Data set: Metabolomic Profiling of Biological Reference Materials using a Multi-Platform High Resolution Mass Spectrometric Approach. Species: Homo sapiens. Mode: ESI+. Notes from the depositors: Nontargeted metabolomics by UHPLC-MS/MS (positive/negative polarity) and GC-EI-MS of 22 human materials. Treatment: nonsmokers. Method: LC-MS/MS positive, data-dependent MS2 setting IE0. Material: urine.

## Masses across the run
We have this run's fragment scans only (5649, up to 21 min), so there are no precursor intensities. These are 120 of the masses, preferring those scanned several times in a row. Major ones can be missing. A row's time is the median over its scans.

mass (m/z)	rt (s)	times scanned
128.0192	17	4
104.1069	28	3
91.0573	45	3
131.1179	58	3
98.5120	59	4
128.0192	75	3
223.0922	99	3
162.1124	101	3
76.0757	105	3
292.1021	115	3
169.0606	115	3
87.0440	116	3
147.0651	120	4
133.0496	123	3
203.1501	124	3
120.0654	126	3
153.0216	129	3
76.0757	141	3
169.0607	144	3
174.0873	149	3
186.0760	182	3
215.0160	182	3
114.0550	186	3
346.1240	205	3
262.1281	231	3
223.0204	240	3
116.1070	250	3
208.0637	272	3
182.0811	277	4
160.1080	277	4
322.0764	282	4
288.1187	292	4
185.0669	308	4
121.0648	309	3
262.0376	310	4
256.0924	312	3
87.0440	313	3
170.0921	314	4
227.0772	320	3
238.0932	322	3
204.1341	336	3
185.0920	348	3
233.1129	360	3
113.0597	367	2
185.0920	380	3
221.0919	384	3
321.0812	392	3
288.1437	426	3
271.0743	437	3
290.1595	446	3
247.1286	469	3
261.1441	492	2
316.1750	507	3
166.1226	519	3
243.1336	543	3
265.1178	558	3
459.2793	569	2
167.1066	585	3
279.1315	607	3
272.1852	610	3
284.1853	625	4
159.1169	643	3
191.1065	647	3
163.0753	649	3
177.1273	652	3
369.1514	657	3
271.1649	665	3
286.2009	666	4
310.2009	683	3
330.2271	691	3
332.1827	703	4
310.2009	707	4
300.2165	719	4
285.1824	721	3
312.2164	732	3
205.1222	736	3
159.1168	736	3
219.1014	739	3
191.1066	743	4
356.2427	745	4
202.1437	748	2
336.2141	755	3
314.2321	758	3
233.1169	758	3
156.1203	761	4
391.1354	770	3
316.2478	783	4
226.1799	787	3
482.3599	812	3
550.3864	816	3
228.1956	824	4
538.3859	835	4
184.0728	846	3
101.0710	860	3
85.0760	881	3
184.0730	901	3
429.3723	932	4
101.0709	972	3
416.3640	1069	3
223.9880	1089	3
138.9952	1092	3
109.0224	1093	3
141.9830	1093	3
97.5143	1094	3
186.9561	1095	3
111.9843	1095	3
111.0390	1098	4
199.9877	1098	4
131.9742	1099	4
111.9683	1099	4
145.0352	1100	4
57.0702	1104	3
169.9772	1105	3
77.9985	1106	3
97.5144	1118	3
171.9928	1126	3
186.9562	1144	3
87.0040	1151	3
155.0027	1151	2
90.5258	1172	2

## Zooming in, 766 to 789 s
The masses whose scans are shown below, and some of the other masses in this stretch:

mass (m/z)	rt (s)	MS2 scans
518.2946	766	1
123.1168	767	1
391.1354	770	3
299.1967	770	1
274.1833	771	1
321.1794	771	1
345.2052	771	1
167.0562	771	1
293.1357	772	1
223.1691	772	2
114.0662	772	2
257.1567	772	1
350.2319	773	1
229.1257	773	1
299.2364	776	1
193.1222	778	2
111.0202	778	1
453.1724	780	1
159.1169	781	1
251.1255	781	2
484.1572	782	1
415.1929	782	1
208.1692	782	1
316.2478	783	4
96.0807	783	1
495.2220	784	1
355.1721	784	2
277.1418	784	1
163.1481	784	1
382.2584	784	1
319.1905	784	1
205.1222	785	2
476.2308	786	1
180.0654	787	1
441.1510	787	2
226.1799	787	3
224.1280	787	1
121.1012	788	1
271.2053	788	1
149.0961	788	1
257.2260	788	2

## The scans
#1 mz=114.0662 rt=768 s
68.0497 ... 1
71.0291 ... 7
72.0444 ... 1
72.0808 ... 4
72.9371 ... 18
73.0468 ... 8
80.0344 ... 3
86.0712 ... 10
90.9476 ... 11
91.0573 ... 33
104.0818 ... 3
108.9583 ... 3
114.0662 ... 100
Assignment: Best ion formula, uncertain: C4H8N3O+. The call may need more than this one scan.

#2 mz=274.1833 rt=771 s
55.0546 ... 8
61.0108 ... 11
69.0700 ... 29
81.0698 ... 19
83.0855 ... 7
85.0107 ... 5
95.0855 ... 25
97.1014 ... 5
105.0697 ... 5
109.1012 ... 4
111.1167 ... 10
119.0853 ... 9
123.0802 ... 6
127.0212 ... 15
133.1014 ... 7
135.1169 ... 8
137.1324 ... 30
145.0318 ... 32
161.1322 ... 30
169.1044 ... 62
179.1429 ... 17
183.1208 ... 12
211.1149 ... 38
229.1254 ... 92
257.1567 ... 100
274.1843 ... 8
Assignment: Ion formula C14H28NO2S+; adduct and structure open. (p = 0.93).
Annotated peaks:
55.0546: C4H7+
61.0108: C2H5S+
69.0700: C5H9+
81.0698: C6H9+
83.0855: C6H11+
85.0107: C4H5S+
95.0855: C7H11+
97.1014: C7H13+
105.0697: C8H9+
109.1012: C8H13+
111.1167: C8H15+
119.0853: C9H11+
123.0802: C8H11O+
127.0212: C6H7OS+
133.1014: C10H13+
135.1169: C10H15+
137.1324: C10H17+
145.0318: C6H9O2S+
161.1322: C12H17+
169.1044: C10H17S+
179.1429: C12H19O+
183.1208: C11H19S+
211.1149: C12H19OS+
229.1254: C12H21O2S+
257.1567: C14H25O2S+
274.1843: precursor

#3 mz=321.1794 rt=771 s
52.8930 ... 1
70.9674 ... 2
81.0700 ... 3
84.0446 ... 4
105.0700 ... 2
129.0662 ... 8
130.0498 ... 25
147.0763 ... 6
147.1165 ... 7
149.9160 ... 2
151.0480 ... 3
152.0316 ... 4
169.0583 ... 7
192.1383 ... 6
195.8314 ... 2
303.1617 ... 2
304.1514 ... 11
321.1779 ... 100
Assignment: Likely formula C15H26N2O4 ([M+Na]+, ion C15H26N2NaO4+). (p = 0.72).
Annotated peaks:
81.0700: C6H9+
84.0446: C4H6NO+
105.0700: C8H9+
129.0662: C5H9N2O2+
130.0498: C5H8NO3+
147.0763: C5H11N2O3+
147.1165: C11H15+
151.0480: C5H8N2NaO2+
152.0316: C5H7NNaO3+
169.0583: C5H10N2NaO3+
192.1383: C12H18NO+
304.1514: C15H23NNaO4+
321.1779: precursor

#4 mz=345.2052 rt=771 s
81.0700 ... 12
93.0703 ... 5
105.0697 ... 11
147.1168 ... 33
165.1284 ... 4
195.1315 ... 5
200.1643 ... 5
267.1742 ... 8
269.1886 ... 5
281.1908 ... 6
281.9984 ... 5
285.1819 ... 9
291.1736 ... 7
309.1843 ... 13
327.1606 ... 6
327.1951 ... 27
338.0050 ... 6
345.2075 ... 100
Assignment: Likely formula C21H28O4 ([M+H]+, ion C21H29O4+). (p = 0.82).
Ranked candidates for C21H28O4 [M+H]+:
Formebolone, CC12C=C(C=O)C(=O)C=C1CCC1C2C(O)CC2(C)C1CCC2(C)O 0.32
Anecortave, CC12CCC(=O)C=C1CCC1C2=CCC2(C)C1CCC2(O)C(=O)CO 0.16
CC(=O)C1CCC2C3CCC4=CC(=O)C(O)C(O)C4(C)C3=CCC12C 0.06
not listed 0.46
Annotated peaks:
81.0700: C6H9+
93.0703: C7H9+
105.0697: C8H9+
147.1168: C11H15+
267.1742: C19H23O+
281.1908: C20H25O+
291.1736: C21H23O+
309.1843: C21H25O2+
327.1951: C21H27O3+
345.2075: precursor

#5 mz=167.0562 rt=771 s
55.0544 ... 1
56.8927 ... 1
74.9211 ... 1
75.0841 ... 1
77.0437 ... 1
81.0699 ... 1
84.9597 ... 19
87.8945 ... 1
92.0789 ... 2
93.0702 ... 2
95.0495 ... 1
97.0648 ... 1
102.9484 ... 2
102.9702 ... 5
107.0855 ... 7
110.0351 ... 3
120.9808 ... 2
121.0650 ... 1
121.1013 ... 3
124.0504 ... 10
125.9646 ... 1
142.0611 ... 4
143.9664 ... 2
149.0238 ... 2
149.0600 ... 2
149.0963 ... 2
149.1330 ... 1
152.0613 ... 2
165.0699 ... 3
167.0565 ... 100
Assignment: Likely formula C6H6N4O2 ([M+H]+, ion C6H7N4O2+).

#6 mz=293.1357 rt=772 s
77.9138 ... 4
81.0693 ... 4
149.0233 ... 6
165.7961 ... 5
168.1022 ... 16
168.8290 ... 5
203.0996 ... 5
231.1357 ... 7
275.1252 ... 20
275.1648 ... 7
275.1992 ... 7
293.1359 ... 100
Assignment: Best ion formula, uncertain: C20H21S+. May be an in-source fragment.

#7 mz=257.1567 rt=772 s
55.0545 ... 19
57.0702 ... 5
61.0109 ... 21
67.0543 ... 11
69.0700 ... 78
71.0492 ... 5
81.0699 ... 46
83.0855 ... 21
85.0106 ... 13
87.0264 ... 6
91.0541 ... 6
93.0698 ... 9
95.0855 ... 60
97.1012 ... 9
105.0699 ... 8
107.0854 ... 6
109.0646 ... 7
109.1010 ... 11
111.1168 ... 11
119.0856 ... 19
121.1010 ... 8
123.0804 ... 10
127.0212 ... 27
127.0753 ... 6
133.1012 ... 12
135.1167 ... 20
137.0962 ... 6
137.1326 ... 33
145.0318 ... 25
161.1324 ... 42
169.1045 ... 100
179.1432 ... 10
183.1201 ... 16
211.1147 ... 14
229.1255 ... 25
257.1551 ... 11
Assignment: Best ion formula, uncertain: C14H25O2S+. (p = 0.72).
Annotated peaks:
55.0545: C4H7+
57.0702: C4H9+
61.0109: C2H5S+
67.0543: C5H7+
69.0700: C5H9+
71.0492: C4H7O+
81.0699: C6H9+
83.0855: C6H11+
85.0106: C4H5S+
87.0264: C4H7S+
91.0541: C7H7+
93.0698: C7H9+
95.0855: C7H11+
97.1012: C7H13+
105.0699: C8H9+
107.0854: C8H11+
109.0646: C7H9O+
109.1010: C8H13+
111.1168: C8H15+
119.0856: C9H11+
121.1010: C9H13+
123.0804: C8H11O+
127.0212: C6H7OS+
127.0753: C7H11O2+
133.1012: C10H13+
135.1167: C10H15+
137.0962: C9H13O+
137.1326: C10H17+
145.0318: C6H9O2S+
161.1324: C12H17+
169.1045: C10H17S+
179.1432: C12H19O+
183.1201: C11H19S+
211.1147: C12H19OS+
229.1255: C12H21O2S+
257.1551: precursor

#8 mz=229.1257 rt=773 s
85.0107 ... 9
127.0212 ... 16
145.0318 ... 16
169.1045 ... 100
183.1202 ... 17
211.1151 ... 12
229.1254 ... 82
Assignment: Ion formula C12H21O2S+; adduct and structure open. (p = 1.00).
Annotated peaks:
85.0107: C4H5S+
127.0212: C6H7OS+
145.0318: C6H9O2S+
169.1045: C10H17S+
183.1202: C11H19S+
211.1151: C12H19OS+
229.1254: precursor

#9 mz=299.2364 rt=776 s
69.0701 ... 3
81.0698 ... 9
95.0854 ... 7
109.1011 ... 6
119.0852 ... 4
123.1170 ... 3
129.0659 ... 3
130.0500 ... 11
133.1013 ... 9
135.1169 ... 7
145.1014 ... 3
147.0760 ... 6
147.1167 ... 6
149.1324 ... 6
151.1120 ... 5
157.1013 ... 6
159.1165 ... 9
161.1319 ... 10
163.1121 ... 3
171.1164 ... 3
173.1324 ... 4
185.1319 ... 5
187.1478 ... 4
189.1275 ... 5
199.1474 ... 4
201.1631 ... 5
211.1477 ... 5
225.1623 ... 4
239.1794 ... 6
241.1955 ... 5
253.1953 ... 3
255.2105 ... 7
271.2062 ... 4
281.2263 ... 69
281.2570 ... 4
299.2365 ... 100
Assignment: Ion formula C21H31O+; adduct and structure open. (p = 1.00). Class: Steroids and steroid derivatives.
Annotated peaks:
69.0701: C5H9+
81.0698: C6H9+
95.0854: C7H11+
109.1011: C8H13+
119.0852: C9H11+
123.1170: C9H15+
133.1013: C10H13+
135.1169: C10H15+
145.1014: C11H13+
147.1167: C11H15+
149.1324: C11H17+
151.1120: C10H15O+
157.1013: C12H13+
159.1165: C12H15+
161.1319: C12H17+
163.1121: C11H15O+
171.1164: C13H15+
173.1324: C13H17+
185.1319: C14H17+
187.1478: C14H19+
189.1275: C13H17O+
199.1474: C15H19+
201.1631: C15H21+
211.1477: C16H19+
239.1794: C18H23+
241.1955: C18H25+
253.1953: C19H25+
255.2105: C19H27+
271.2062: C19H27O+
281.2263: C21H29+
299.2365: precursor

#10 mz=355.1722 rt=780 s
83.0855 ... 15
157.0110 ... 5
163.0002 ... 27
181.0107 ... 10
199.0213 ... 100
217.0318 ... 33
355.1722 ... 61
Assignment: Likely formula C16H28O7 ([M+Na]+, ion C16H28NaO7+). (p = 0.99). Class: Organooxygen compounds.
Ranked candidates for C16H28O7 [M+Na]+:
CC1CCC(C(C)C)C(OC2OC(C(=O)O)C(O)C(O)C2O)C1 0.42
not listed 0.58
Annotated peaks:
83.0855: C6H11+
157.0110: C4H6NaO5+
181.0107: C6H6NaO5+
199.0213: C6H8NaO6+
217.0318: C6H10NaO7+
355.1722: precursor

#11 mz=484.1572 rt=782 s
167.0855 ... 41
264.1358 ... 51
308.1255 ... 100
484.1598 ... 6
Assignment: Formula candidates: C23H27NNaO9+ 0.59. Top candidate: [M+Na]+ of C23H27NO9. Assuming C23H27NNaO9+: peaks explained: 308.1255 C17H19NNaO3+, 264.1358 C16H19NNaO+, 167.0855 C13H11+. Precursor loses C6H8O6 to 308.1255.

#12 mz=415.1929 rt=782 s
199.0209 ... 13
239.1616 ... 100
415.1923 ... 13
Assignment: Precursor loses C6H8O6 to 239.1616.

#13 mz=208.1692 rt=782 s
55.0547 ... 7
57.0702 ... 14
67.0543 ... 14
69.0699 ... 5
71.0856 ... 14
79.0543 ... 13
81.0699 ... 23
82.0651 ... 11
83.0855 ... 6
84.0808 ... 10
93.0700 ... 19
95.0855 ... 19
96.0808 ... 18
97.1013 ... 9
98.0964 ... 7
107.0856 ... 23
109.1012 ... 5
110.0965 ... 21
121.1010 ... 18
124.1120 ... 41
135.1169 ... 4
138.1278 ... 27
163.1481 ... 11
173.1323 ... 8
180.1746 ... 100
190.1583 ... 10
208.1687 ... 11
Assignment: Ion formula C13H22NO+; adduct and structure open. (p = 0.97).
Annotated peaks:
55.0547: C4H7+
57.0702: C4H9+
67.0543: C5H7+
69.0699: C5H9+
71.0856: C5H11+
79.0543: C6H7+
81.0699: C6H9+
82.0651: C5H8N+
83.0855: C6H11+
84.0808: C5H10N+
93.0700: C7H9+
95.0855: C7H11+
96.0808: C6H10N+
97.1013: C7H13+
98.0964: C6H12N+
107.0856: C8H11+
109.1012: C8H13+
110.0965: C7H12N+
121.1010: C9H13+
124.1120: C8H14N+
135.1169: C10H15+
138.1278: C9H16N+
163.1481: C12H19+
173.1323: C13H17+
180.1746: C12H22N+
190.1583: C13H20N+
208.1687: precursor

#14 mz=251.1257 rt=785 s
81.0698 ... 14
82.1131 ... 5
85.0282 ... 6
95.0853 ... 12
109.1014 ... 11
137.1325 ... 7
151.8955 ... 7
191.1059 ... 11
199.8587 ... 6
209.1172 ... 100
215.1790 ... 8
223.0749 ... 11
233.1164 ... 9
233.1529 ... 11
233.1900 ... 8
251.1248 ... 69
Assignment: Formula candidates: C12H20NaO4+ 0.11. By mass alone: 137.1325 C10H17+, 109.1014 C8H13+, 95.0853 C7H11+, 85.0282 C4H5O2+, 81.0698 C6H9+.

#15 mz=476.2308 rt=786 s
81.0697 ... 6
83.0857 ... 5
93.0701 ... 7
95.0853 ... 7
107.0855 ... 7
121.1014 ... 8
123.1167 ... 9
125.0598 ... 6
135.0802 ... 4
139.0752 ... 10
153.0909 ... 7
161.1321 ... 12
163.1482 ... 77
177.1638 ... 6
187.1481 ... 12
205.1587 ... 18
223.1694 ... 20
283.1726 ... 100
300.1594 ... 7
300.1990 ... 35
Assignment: Formula candidates: C22H38NO8S+ 0.59. Assuming C22H38NO8S+: fragments: 300.1990 C16H30NO2S+, 283.1726 C16H27O2S+, 223.1694 C14H23O2+, 205.1587 C14H21O+, 187.1481 C14H19+, 177.1638 C13H21+, 163.1482 C12H19+, 161.1321 C12H17+, 153.0909 C9H13O2+, 139.0752 C8H11O2+, 135.0802 C9H11O+, 125.0598 C7H9O2+, 123.1167 C9H15+, 121.1014 C9H13+, 107.0855 C8H11+, 95.0853 C7H11+, 93.0701 C7H9+, 83.0857 C6H11+, 81.0697 C6H9+. Precursor loses C6H8O6 to 300.1990.

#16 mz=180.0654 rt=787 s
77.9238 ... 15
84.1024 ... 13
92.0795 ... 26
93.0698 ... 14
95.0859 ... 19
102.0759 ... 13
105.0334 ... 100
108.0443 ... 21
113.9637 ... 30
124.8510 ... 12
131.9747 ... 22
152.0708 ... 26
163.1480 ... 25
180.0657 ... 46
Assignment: Likely formula C9H9NO3 ([M+H]+, ion C9H10NO3+).

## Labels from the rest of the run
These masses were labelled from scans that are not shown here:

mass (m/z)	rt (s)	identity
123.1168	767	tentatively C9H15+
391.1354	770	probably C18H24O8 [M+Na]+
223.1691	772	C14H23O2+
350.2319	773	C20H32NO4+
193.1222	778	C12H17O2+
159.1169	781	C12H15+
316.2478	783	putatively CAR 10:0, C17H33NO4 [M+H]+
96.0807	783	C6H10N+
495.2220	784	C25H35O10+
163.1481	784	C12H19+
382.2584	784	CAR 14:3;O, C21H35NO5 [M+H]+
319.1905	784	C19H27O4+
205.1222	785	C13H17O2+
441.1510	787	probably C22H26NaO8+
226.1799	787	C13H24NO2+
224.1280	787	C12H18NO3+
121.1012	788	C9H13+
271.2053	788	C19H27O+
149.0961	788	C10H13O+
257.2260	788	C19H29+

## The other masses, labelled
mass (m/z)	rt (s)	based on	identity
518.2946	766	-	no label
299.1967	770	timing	probably [M+H]+ of the molecule that gives 321.1794 (C15H26N2O4)
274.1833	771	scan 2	C14H28NO2S+
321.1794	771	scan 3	probably C15H26N2O4 [M+Na]+
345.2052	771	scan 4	probably C21H28O4 [M+H]+
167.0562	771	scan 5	probably C6H6N4O2 [M+H]+
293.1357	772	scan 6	tentatively C20H21S+
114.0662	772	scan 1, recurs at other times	tentatively C4H8N3O+ (perhaps background, or a peak's tail)
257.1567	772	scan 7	tentatively C14H25O2S+
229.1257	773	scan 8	C12H21O2S+
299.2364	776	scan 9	C21H31O+
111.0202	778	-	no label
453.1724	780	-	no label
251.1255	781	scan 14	no label
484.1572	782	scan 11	no label
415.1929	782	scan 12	no label
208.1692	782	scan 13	C13H22NO+
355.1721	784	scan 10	probably C16H28O7 [M+Na]+
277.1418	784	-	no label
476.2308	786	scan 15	no label
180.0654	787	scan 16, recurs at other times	probably C9H9NO3 [M+H]+ (perhaps background, or a peak's tail)

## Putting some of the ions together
- At 771 s, 2 masses probably come from one molecule, C15H26N2O4: 321.1794 [M+Na]+ and 299.1967 [M+H]+.